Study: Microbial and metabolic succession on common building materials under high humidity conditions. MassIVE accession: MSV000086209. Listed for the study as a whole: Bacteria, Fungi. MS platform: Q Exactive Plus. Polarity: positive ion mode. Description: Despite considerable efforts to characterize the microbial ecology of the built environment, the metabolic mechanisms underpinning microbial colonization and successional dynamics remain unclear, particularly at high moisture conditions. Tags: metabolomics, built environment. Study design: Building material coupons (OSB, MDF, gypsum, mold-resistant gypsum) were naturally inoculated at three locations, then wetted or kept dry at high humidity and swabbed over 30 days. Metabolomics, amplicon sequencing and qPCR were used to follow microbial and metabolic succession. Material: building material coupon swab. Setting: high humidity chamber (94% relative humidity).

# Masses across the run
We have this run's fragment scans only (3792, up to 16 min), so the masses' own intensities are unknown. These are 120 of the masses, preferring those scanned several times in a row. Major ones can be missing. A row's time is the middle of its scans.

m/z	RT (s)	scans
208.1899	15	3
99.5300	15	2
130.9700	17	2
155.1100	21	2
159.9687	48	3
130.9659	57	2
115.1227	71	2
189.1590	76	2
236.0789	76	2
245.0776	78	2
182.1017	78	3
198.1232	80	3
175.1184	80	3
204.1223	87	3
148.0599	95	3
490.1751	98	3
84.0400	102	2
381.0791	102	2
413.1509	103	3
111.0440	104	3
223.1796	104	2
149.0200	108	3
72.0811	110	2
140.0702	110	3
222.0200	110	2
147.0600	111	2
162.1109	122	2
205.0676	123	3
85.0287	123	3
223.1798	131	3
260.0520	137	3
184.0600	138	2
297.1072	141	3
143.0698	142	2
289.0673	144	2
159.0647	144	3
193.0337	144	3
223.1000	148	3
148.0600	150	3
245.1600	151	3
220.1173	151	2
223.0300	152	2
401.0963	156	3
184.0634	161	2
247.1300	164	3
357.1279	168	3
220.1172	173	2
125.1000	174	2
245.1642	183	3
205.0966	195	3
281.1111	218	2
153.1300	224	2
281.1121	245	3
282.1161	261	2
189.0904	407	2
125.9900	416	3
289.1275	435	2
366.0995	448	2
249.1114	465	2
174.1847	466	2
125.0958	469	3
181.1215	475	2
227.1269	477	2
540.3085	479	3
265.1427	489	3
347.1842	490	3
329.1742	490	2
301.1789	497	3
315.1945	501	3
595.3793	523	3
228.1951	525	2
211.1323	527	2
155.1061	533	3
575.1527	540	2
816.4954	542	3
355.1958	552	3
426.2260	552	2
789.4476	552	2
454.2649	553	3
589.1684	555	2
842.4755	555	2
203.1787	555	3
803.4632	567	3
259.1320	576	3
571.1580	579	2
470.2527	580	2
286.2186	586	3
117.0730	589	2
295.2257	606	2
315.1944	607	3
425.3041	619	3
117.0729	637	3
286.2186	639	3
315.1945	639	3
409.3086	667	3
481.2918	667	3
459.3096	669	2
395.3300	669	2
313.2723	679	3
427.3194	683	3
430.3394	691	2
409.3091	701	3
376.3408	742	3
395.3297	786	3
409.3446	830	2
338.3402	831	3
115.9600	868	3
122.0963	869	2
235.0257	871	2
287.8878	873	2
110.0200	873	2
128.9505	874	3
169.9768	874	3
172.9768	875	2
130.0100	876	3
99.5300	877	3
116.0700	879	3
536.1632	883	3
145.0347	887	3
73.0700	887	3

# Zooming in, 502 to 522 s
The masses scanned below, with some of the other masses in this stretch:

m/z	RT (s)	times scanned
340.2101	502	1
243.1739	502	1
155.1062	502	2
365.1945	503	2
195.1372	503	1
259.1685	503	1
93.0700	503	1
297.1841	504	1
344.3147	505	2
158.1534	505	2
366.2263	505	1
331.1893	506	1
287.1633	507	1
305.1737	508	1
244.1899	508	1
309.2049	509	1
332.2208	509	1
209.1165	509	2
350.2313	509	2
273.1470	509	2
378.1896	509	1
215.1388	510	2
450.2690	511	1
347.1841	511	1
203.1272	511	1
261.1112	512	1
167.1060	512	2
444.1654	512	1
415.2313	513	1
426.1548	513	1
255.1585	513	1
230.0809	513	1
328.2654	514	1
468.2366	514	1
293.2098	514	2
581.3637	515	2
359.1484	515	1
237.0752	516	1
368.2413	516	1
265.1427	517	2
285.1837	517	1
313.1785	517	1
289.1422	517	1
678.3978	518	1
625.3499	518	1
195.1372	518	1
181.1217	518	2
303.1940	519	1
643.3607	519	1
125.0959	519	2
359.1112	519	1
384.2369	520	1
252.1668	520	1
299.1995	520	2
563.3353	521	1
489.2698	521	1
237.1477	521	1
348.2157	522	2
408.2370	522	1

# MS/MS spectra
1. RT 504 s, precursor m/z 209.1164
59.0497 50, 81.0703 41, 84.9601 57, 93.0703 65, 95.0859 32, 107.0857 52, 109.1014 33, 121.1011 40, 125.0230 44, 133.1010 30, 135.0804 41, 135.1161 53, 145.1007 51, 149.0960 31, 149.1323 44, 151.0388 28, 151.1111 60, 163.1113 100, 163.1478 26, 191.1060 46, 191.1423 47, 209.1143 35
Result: The ion is C12H17O3+. Confidence 1.00.
Annotated peaks:
m/z 59.0497 C3H7O+
m/z 81.0703 C6H9+
m/z 93.0703 C7H9+
m/z 95.0859 C7H11+
m/z 107.0857 C8H11+
m/z 109.1014 C8H13+
m/z 121.1011 C9H13+
m/z 125.0230 C6H5O3+
m/z 133.1010 C10H13+
m/z 135.0804 C9H11O+
m/z 135.1161 C10H15+
m/z 145.1007 C11H13+
m/z 149.0960 C10H13O+
m/z 151.0388 C8H7O3+
m/z 151.1111 C10H15O+
m/z 163.1113 C11H15O+
m/z 191.1060 C12H15O2+

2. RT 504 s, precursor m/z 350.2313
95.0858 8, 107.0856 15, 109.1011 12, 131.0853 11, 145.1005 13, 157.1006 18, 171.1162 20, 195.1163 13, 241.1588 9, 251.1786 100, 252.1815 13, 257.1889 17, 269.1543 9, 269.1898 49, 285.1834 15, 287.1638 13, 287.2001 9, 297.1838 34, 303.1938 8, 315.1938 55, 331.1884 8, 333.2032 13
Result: [M+NH4]+ of C20H28O4; a weak lead is CC(C)(O)c1ccc2c(c1)C(O)CC1C(C)(C(=O)O)CCCC21C or something close to it. A better scan would help confirm this. Confidence 0.52.
Annotated peaks:
m/z 95.0858 C7H11+
m/z 107.0856 C8H11+
m/z 109.1011 C8H13+
m/z 131.0853 C10H11+
m/z 145.1005 C11H13+
m/z 157.1006 C12H13+
m/z 171.1162 C13H15+
m/z 241.1588 C17H21O+
m/z 251.1786 C19H23+
m/z 257.1889 C18H25O+
m/z 269.1543 C18H21O2+
m/z 269.1898 C19H25O+
m/z 287.1638 C18H23O3+
m/z 287.2001 C19H27O2+
m/z 297.1838 C20H25O2+
Possible structures for C20H28O4 [M+NH4]+ (probability):
CC(C)(O)c1ccc2c(c1)C(O)CC1C(C)(C(=O)O)CCCC21C (18%)
CC(CO)c1ccc2c(c1)C(O)CC1C(C)(C(=O)O)CCCC21C (4%)
1beta,7beta-Dihydroxydehydroabietic acid, CC(C)c1ccc2c(c1)C(O)CC1C(C)(C(=O)O)CCC(O)C21C (3%)
something else (75%)

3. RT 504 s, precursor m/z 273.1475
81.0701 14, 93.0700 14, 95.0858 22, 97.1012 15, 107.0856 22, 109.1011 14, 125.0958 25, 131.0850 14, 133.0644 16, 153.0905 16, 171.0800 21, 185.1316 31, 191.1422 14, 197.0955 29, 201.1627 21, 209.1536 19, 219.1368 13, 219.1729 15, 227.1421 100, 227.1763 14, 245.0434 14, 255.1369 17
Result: The ion is C17H21O3+. Confidence 1.00.
Annotated peaks:
m/z 81.0701 C6H9+
m/z 93.0700 C7H9+
m/z 95.0858 C7H11+
m/z 97.1012 C7H13+
m/z 107.0856 C8H11+
m/z 109.1011 C8H13+
m/z 125.0958 C8H13O+
m/z 131.0850 C10H11+
m/z 133.0644 C9H9O+
m/z 153.0905 C9H13O2+
m/z 171.0800 C12H11O+
m/z 185.1316 C14H17+
m/z 191.1422 C13H19O+
m/z 197.0955 C14H13O+
m/z 201.1627 C15H21+
m/z 219.1368 C14H19O2+
m/z 227.1421 C16H19O+
m/z 255.1369 C17H19O2+

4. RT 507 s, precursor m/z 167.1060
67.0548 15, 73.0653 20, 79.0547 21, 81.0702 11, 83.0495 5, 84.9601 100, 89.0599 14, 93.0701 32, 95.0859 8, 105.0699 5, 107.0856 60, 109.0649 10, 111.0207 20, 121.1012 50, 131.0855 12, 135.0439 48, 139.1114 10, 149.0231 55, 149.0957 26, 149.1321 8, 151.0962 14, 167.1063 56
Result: Ion C10H15O2+, likely [M+H]+ of C10H14O2; structure open. Confidence 0.80.
Annotated peaks:
m/z 67.0548 C5H7+
m/z 73.0653 C4H9O+
m/z 79.0547 C6H7+
m/z 81.0702 C6H9+
m/z 83.0495 C5H7O+
m/z 93.0701 C7H9+
m/z 95.0859 C7H11+
m/z 105.0699 C8H9+
m/z 107.0856 C8H11+
m/z 109.0649 C7H9O+
m/z 121.1012 C9H13+
m/z 131.0855 C10H11+
m/z 139.1114 C9H15O+
m/z 149.0957 C10H13O+
m/z 167.1063 C10H15O2+ (precursor)
Possible structures for C10H14O2 [M+H]+ (probability):
C=C(C)C1CC(=O)C2(C)OC2C1 (35%)
Nepetalactone, CC1=COC(=O)C2C(C)CCC12 (11%)
Wine lactone, CC1=CC2OC(=O)C(C)C2CC1 (7%)
something else (47%)

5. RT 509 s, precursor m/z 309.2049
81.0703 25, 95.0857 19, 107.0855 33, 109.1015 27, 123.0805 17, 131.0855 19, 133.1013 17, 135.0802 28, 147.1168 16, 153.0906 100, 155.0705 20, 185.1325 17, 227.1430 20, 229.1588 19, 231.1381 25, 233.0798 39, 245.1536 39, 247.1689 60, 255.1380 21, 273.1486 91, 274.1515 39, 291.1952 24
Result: The ion is C18H29O4+. Confidence 0.93.
Annotated peaks:
m/z 81.0703 C6H9+
m/z 95.0857 C7H11+
m/z 107.0855 C8H11+
m/z 109.1015 C8H13+
m/z 123.0805 C8H11O+
m/z 131.0855 C10H11+
m/z 133.1013 C10H13+
m/z 135.0802 C9H11O+
m/z 147.1168 C11H15+
m/z 153.0906 C9H13O2+
m/z 155.0705 C8H11O3+
m/z 227.1430 C16H19O+
m/z 229.1588 C16H21O+
m/z 231.1381 C15H19O2+
m/z 245.1536 C16H21O2+
m/z 247.1689 C16H23O2+
m/z 291.1952 C18H27O3+

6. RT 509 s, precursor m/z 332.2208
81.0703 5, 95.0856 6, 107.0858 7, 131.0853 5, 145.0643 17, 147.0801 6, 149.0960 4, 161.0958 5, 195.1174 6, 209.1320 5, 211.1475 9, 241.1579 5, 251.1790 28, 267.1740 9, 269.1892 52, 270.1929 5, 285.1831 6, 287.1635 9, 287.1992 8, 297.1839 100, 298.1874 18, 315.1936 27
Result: Ion C20H30NO3+, likely [M+NH4]+ of C20H26O3; structure open. Confidence 0.89.
Annotated peaks:
m/z 81.0703 C6H9+
m/z 95.0856 C7H11+
m/z 107.0858 C8H11+
m/z 131.0853 C10H11+
m/z 145.0643 C10H9O+
m/z 147.0801 C10H11O+
m/z 149.0960 C10H13O+
m/z 161.0958 C11H13O+
m/z 211.1475 C16H19+
m/z 241.1579 C17H21O+
m/z 251.1790 C19H23+
m/z 267.1740 C19H23O+
m/z 269.1892 C19H25O+
m/z 287.1635 C18H23O3+
m/z 287.1992 C19H27O2+
m/z 297.1839 C20H25O2+

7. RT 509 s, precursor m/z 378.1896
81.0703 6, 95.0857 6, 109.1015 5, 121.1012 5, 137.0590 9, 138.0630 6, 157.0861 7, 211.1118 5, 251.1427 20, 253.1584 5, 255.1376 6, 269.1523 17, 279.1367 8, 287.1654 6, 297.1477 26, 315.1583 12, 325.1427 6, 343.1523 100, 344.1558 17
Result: Ion C20H28NO6+, likely [M+NH4]+ of C20H24O6; structure open. Confidence 0.99.
Annotated peaks:
m/z 81.0703 C6H9+
m/z 95.0857 C7H11+
m/z 109.1015 C8H13+
m/z 121.1012 C9H13+
m/z 137.0590 C8H9O2+
m/z 157.0861 C8H13O3+
m/z 211.1118 C15H15O+
m/z 251.1427 C18H19O+
m/z 253.1584 C18H21O+
m/z 255.1376 C17H19O2+
m/z 269.1523 C18H21O2+
m/z 279.1367 C19H19O2+
m/z 297.1477 C19H21O3+
m/z 315.1583 C19H23O4+
m/z 325.1427 C20H21O4+
m/z 343.1523 C20H23O5+

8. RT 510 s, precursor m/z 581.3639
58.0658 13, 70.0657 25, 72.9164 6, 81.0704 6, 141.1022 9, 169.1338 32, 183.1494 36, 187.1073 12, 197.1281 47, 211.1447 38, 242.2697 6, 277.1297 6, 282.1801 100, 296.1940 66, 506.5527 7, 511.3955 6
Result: Ion C28H49N6O7+, likely [M+H]+ of C28H48N6O7; structure open. Confidence 0.96. Class: Polypeptides.
Annotated peaks:
m/z 58.0658 C3H8N+
m/z 70.0657 C4H8N+
m/z 81.0704 C6H9+
m/z 141.1022 C7H13N2O+
m/z 169.1338 C9H17N2O+
m/z 183.1494 C10H19N2O+
m/z 187.1073 C8H15N2O3+
m/z 197.1281 C10H17N2O2+
m/z 211.1447 C11H19N2O2+
m/z 277.1297 C13H17N4O3+
m/z 282.1801 C14H24N3O3+

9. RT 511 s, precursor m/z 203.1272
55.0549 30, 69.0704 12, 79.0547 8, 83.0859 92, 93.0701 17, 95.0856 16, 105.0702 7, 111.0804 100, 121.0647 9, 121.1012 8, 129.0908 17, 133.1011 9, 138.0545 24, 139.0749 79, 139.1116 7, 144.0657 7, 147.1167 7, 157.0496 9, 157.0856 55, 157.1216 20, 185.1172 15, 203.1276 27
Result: The ion is C10H19O4+. Confidence 1.00. Class: Fatty Acyls.
Annotated peaks:
m/z 55.0549 C4H7+
m/z 69.0704 C5H9+
m/z 79.0547 C6H7+
m/z 83.0859 C6H11+
m/z 93.0701 C7H9+
m/z 95.0856 C7H11+
m/z 105.0702 C8H9+
m/z 111.0804 C7H11O+
m/z 121.0647 C8H9O+
m/z 121.1012 C9H13+
m/z 129.0908 C7H13O2+
m/z 139.0749 C8H11O2+
m/z 139.1116 C9H15O+
m/z 157.0856 C8H13O3+
m/z 157.1216 C9H17O2+
m/z 185.1172 C10H17O3+
m/z 203.1276 C10H19O4+ (precursor)

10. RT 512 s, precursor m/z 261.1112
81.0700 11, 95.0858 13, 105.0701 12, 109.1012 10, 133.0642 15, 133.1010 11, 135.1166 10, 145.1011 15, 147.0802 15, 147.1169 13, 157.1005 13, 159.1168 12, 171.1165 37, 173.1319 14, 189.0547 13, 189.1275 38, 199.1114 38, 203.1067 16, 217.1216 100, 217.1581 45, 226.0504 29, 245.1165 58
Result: The ion is C15H17O4+. Confidence 0.99.
Annotated peaks:
m/z 81.0700 C6H9+
m/z 95.0858 C7H11+
m/z 105.0701 C8H9+
m/z 109.1012 C8H13+
m/z 133.0642 C9H9O+
m/z 133.1010 C10H13+
m/z 145.1011 C11H13+
m/z 147.0802 C10H11O+
m/z 147.1169 C11H15+
m/z 157.1005 C12H13+
m/z 159.1168 C12H15+
m/z 171.1165 C13H15+
m/z 173.1319 C13H17+
m/z 189.0547 C11H9O3+
m/z 189.1275 C13H17O+
m/z 199.1114 C14H15O+
m/z 203.1067 C13H15O2+
m/z 217.1216 C14H17O2+

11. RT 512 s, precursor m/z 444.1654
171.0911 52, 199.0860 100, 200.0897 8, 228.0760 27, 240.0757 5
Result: BRD-K35234321-001-01-9, C24H21N5O4, [M+H]+, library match (level 2). SMILES CC1C(=O)N2c3ccccc3C3(O)CC4C(=O)NC(C)(c5nc6ccccc6c(=O)n54)N1C23. (Organoheterocyclic compounds / Diazanaphthalenes).
Annotated peaks:
m/z 171.0911 C11H11N2+
m/z 199.0860 C12H11N2O+
m/z 228.0760 C12H10N3O2+
m/z 240.0757 C13H10N3O2+

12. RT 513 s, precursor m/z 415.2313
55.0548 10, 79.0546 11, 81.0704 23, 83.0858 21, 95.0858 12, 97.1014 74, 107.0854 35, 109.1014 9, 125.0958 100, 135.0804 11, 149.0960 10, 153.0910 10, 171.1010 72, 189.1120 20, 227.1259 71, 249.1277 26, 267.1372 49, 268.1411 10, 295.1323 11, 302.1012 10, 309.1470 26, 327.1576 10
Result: The ion is C21H35O8+. Confidence 0.94.
Annotated peaks:
m/z 55.0548 C4H7+
m/z 79.0546 C6H7+
m/z 81.0704 C6H9+
m/z 83.0858 C6H11+
m/z 95.0858 C7H11+
m/z 97.1014 C7H13+
m/z 107.0854 C8H11+
m/z 109.1014 C8H13+
m/z 125.0958 C8H13O+
m/z 135.0804 C9H11O+
m/z 149.0960 C10H13O+
m/z 153.0910 C9H13O2+
m/z 171.1010 C9H15O3+
m/z 189.1120 C9H17O4+
m/z 267.1372 C18H19O2+
m/z 327.1576 C20H23O4+

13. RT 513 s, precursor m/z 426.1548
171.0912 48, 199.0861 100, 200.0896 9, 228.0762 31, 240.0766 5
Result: Comes out with scan 11, and the two masses fit one molecule, C24H21N5O4, as [M+H]+ there and [M+H-H2O]+ here. So this ion is probably C24H20N5O3+.
Annotated peaks:
m/z 171.0912 C11H11N2+
m/z 199.0861 C12H11N2O+
m/z 228.0762 C12H10N3O2+
m/z 240.0766 C13H10N3O2+

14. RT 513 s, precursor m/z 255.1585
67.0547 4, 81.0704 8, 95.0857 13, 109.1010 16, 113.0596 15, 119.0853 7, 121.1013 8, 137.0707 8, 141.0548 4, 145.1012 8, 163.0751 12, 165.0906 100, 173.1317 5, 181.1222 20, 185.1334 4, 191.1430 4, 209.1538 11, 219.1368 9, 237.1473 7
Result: The ion is C14H23O4+. Confidence 0.97.
Annotated peaks:
m/z 67.0547 C5H7+
m/z 81.0704 C6H9+
m/z 95.0857 C7H11+
m/z 109.1010 C8H13+
m/z 113.0596 C6H9O2+
m/z 119.0853 C9H11+
m/z 121.1013 C9H13+
m/z 141.0548 C7H9O3+
m/z 145.1012 C11H13+
m/z 165.0906 C10H13O2+
m/z 173.1317 C13H17+
m/z 181.1222 C11H17O2+
m/z 191.1430 C13H19O+
m/z 209.1538 C13H21O2+
m/z 237.1473 C14H21O3+

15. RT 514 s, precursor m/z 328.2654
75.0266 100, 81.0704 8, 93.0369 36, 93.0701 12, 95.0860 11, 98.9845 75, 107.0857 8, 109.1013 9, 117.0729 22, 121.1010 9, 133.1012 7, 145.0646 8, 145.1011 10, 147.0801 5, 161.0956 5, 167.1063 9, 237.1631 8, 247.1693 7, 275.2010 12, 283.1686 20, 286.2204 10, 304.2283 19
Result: Mass differences fit C3H6 to 286.2204. Low-mass fragments fit 145.1011 C11H13+, 133.1012 C10H13+, 121.1010 C9H13+, 109.1013 C8H13+, 107.0857 C8H11+, 95.0860 C7H11+, 93.0701 C7H9+, 81.0704 C6H9+. No confident formula. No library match.

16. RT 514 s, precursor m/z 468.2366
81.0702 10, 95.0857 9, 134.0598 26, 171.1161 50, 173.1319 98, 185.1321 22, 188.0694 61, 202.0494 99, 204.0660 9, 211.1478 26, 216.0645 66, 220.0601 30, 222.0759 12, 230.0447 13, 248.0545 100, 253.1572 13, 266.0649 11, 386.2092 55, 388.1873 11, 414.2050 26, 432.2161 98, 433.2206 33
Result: Mass differences fit 2 H2O to 432.2161, 3 H2O to 414.2050. Low-mass fragments fit 173.1319 C13H17+, 171.1161 C13H15+, 95.0857 C7H11+, 81.0702 C6H9+. No confident formula. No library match.

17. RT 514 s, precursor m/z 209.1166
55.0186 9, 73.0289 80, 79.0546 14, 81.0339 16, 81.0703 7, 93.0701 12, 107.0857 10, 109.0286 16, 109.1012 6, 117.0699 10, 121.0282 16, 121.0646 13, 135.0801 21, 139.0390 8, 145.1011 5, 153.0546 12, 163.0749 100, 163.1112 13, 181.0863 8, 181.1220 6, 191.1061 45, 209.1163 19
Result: The ion is C12H17O3+. Confidence 0.99.
Annotated peaks:
m/z 55.0186 C3H3O+
m/z 73.0289 C3H5O2+
m/z 79.0546 C6H7+
m/z 81.0339 C5H5O+
m/z 81.0703 C6H9+
m/z 93.0701 C7H9+
m/z 107.0857 C8H11+
m/z 109.0286 C6H5O2+
m/z 109.1012 C8H13+
m/z 117.0699 C9H9+
m/z 121.0282 C7H5O2+
m/z 121.0646 C8H9O+
m/z 135.0801 C9H11O+
m/z 139.0390 C7H7O3+
m/z 145.1011 C11H13+
m/z 153.0546 C8H9O3+
m/z 163.0749 C10H11O2+
m/z 163.1112 C11H15O+
m/z 181.0863 C10H13O3+
m/z 181.1220 C11H17O2+
m/z 191.1061 C12H15O2+
m/z 209.1163 C12H17O3+ (precursor)

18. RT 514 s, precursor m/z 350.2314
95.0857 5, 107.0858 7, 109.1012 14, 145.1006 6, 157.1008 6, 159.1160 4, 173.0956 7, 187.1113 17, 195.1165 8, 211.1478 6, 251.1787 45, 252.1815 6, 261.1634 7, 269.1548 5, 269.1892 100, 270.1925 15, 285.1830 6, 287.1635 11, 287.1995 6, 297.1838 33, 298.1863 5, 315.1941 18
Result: The ion is C20H32NO4+. Confidence 1.00.
Annotated peaks:
m/z 95.0857 C7H11+
m/z 107.0858 C8H11+
m/z 109.1012 C8H13+
m/z 145.1006 C11H13+
m/z 157.1008 C12H13+
m/z 159.1160 C12H15+
m/z 173.0956 C12H13O+
m/z 187.1113 C13H15O+
m/z 251.1787 C19H23+
m/z 261.1634 C20H21+
m/z 269.1892 C19H25O+
m/z 287.1635 C18H23O3+
m/z 287.1995 C19H27O2+
m/z 297.1838 C20H25O2+
m/z 315.1941 C20H27O3+

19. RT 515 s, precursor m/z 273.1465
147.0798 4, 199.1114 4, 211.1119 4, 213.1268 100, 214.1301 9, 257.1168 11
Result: Ion formula probably C17H21O3+. A better scan would help confirm this. Confidence 0.67.
Annotated peaks:
m/z 147.0798 C10H11O+
m/z 199.1114 C14H15O+
m/z 211.1119 C15H15O+
m/z 213.1268 C15H17O+
m/z 257.1168 C16H17O3+
Possible structures for C17H20O3 [M+H]+ (probability):
CC1(C(=O)O)CCCC2(C)c3ccccc3C(=O)CC12 (24%)
CC12CCC3c4ccc(O)cc4CCC3C1CC(=O)O2 (3%)
something else (73%)

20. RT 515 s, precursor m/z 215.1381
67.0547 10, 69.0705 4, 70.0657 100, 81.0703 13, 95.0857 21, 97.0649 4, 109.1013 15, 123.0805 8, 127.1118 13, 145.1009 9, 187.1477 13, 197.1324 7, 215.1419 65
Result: Candidate ion formulas, none certain: C10H19N2O3+, score 0.88. If right, neutral C10H18N2O3, [M+H]+. Under C10H19N2O3+: assigned product ions: 127.1118 C8H15O+, 123.0805 C8H11O+, 109.1013 C8H13+, 97.0649 C6H9O+, 95.0857 C7H11+, 81.0703 C6H9+, 70.0657 C4H8N+, 69.0705 C5H9+, 67.0547 C5H7+. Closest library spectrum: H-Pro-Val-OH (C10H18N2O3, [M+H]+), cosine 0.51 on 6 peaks; too weak to name it.

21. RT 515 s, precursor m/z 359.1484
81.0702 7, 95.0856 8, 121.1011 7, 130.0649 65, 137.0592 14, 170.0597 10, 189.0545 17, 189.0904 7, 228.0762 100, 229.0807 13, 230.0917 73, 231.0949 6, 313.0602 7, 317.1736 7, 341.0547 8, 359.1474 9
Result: Ion C21H19N4O2+, likely [M+H]+ of C21H18N4O2; structure open. Confidence 0.92. Class: Diazanaphthalenes.
Annotated peaks:
m/z 81.0702 C6H9+
m/z 95.0856 C7H11+
m/z 121.1011 C9H13+
m/z 130.0649 C9H8N+
m/z 137.0592 C8H9O2+
m/z 170.0597 C11H8NO+
m/z 189.0904 C12H13O2+
m/z 228.0762 C12H10N3O2+
m/z 230.0917 C12H12N3O2+
m/z 359.1474 C21H19N4O2+ (precursor)

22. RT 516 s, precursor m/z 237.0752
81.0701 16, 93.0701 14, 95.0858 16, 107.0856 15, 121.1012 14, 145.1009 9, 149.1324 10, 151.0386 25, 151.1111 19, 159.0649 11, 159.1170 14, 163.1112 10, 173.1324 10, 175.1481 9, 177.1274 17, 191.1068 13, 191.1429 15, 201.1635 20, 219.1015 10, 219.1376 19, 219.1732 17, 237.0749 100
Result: The ion is C12H13O5+. A better scan would help confirm this.

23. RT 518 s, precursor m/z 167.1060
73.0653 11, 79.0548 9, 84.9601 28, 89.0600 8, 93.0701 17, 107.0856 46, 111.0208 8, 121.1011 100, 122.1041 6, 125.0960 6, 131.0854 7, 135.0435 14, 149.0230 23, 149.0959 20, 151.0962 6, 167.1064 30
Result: The ion is C10H15O2+. Confidence 0.98.
Annotated peaks:
m/z 73.0653 C4H9O+
m/z 79.0548 C6H7+
m/z 93.0701 C7H9+
m/z 107.0856 C8H11+
m/z 121.1011 C9H13+
m/z 125.0960 C8H13O+
m/z 131.0854 C10H11+
m/z 149.0959 C10H13O+
m/z 167.1064 C10H15O2+ (precursor)

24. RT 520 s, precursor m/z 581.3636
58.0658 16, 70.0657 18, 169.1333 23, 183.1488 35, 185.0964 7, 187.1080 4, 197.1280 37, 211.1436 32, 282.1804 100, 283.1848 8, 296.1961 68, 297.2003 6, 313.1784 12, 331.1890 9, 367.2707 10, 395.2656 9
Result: Ion C28H49N6O7+, likely [M+H]+ of C28H48N6O7; structure open. Confidence 0.97. Class: Polypeptides.
Annotated peaks:
m/z 58.0658 C3H8N+
m/z 70.0657 C4H8N+
m/z 169.1333 C9H17N2O+
m/z 183.1488 C10H19N2O+
m/z 185.0964 C13H13O+
m/z 187.1080 C8H15N2O3+
m/z 197.1280 C10H17N2O2+
m/z 211.1436 C11H19N2O2+
m/z 282.1804 C14H24N3O3+
m/z 296.1961 C15H26N3O3+
m/z 367.2707 C19H35N4O3+
m/z 395.2656 C20H35N4O4+

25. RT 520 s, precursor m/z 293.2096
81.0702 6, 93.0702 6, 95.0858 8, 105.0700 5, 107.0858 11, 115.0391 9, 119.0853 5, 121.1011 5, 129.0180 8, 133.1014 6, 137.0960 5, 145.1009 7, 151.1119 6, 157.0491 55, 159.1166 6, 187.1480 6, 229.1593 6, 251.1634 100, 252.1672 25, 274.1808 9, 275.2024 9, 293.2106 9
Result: Ion formula probably C18H29O3+. Confidence 0.83.
Annotated peaks:
m/z 81.0702 C6H9+
m/z 93.0702 C7H9+
m/z 95.0858 C7H11+
m/z 105.0700 C8H9+
m/z 107.0858 C8H11+
m/z 115.0391 C5H7O3+
m/z 119.0853 C9H11+
m/z 121.1011 C9H13+
m/z 133.1014 C10H13+
m/z 137.0960 C9H13O+
m/z 145.1009 C11H13+
m/z 151.1119 C10H15O+
m/z 159.1166 C12H15+
m/z 187.1480 C14H19+
m/z 229.1593 C16H21O+
m/z 251.1634 C15H23O3+
m/z 293.2106 C18H29O3+ (precursor)
Possible structures for C18H28O3 [M+H]+ (probability):
12,13(S)-EOTrE, CCC=CCC1OC1=CC=CCCCCCCCC(=O)O (4%)
FA 18:4+1O, CCC=CCC1C(=O)C=CC1CCCCCCCC(=O)O (4%)
Mueggelone, CCC=CCC1OC1C=CC1CCCCCCCC(=O)O1 (3%)
something else (89%)

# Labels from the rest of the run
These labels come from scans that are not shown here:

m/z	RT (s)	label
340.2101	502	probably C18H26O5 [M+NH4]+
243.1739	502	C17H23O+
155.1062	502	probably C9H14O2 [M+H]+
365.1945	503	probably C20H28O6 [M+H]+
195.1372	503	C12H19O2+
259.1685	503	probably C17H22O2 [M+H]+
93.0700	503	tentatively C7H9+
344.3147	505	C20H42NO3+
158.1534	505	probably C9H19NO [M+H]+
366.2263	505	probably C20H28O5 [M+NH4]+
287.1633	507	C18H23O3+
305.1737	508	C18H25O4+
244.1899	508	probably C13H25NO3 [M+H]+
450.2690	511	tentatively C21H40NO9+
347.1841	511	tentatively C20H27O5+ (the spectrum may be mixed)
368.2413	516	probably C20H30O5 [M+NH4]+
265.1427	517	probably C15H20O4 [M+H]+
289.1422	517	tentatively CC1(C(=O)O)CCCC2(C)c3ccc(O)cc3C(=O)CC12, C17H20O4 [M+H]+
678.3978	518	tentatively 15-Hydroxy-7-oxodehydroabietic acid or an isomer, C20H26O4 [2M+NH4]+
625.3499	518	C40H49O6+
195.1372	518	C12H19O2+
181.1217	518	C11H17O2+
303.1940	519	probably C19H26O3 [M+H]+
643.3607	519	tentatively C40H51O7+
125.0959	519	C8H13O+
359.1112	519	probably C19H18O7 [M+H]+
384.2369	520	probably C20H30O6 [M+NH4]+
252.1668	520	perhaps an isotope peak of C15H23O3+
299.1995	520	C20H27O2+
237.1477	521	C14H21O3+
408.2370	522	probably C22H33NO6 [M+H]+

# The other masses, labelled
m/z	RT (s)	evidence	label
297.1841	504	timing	probably [M+H-2H2O]+ of the molecule that gives 350.2313 (C20H28O4)
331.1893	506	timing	probably [M+H-H2O]+ of the molecule that gives 366.2263 (C20H28O5)
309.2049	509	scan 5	C18H29O4+
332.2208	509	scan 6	probably C20H26O3 [M+NH4]+
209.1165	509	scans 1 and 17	C12H17O3+
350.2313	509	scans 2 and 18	tentatively CC(C)(O)c1ccc2c(c1)C(O)CC1C(C)(C(=O)O)CCCC21C or an isomer, C20H28O4 [M+NH4]+
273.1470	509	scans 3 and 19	C17H21O3+
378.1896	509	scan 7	probably C20H24O6 [M+NH4]+
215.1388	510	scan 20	unassigned
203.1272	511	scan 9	C10H19O4+
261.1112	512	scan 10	C15H17O4+
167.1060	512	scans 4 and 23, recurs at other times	probably C10H14O2 [M+H]+ (perhaps background, or a peak's tail)
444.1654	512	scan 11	putatively BRD-K35234321-001-01-9, C24H21N5O4 [M+H]+
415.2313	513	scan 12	C21H35O8+
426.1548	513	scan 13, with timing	probably [M+H-H2O]+ of the molecule that gives 444.1654 (putatively BRD-K35234321-001-01-9)
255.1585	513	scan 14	C14H23O4+
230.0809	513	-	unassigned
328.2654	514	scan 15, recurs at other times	unassigned (perhaps background, or a peak's tail)
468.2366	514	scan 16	unassigned
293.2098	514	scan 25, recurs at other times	tentatively C18H29O3+ (perhaps background, or a peak's tail)
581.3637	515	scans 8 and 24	probably C28H48N6O7 [M+H]+
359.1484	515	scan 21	probably C21H18N4O2 [M+H]+
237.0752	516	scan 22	probably C12H13O5+
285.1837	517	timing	probably [M+H-H2O]+ of the molecule that gives 303.1940 (C19H26O3)
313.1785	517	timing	probably [M+H-H2O]+ of the molecule that gives 678.3978 (tentatively 15-Hydroxy-7-oxodehydroabietic acid or an isomer)
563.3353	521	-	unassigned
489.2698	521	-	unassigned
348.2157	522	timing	probably [M+NH4]+ of the molecule that gives 678.3978 (tentatively 15-Hydroxy-7-oxodehydroabietic acid or an isomer)

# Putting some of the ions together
- At 505 s, 2 masses probably come from one molecule, C20H28O5: 366.2263 [M+NH4]+ and 331.1893 [M+H-H2O]+.
- At 509 s, 2 masses probably come from one molecule, tentatively CC(C)(O)c1ccc2c(c1)C(O)CC1C(C)(C(=O)O)CCCC21C or an isomer (C20H28O4): 350.2313 [M+NH4]+ and 297.1841 [M+H-2H2O]+.
- At 512 s, 2 masses probably come from one molecule, putatively BRD-K35234321-001-01-9 (C24H21N5O4): 444.1654 [M+H]+ and 426.1548 [M+H-H2O]+.
- At 518 s, 3 masses probably come from one molecule, tentatively 15-Hydroxy-7-oxodehydroabietic acid or an isomer (C20H26O4): 678.3978 [2M+NH4]+, 348.2157 [M+NH4]+ and 313.1785 [M+H-H2O]+.
- At 519 s, 2 masses probably come from one molecule, C19H26O3: 303.1940 [M+H]+ and 285.1837 [M+H-H2O]+.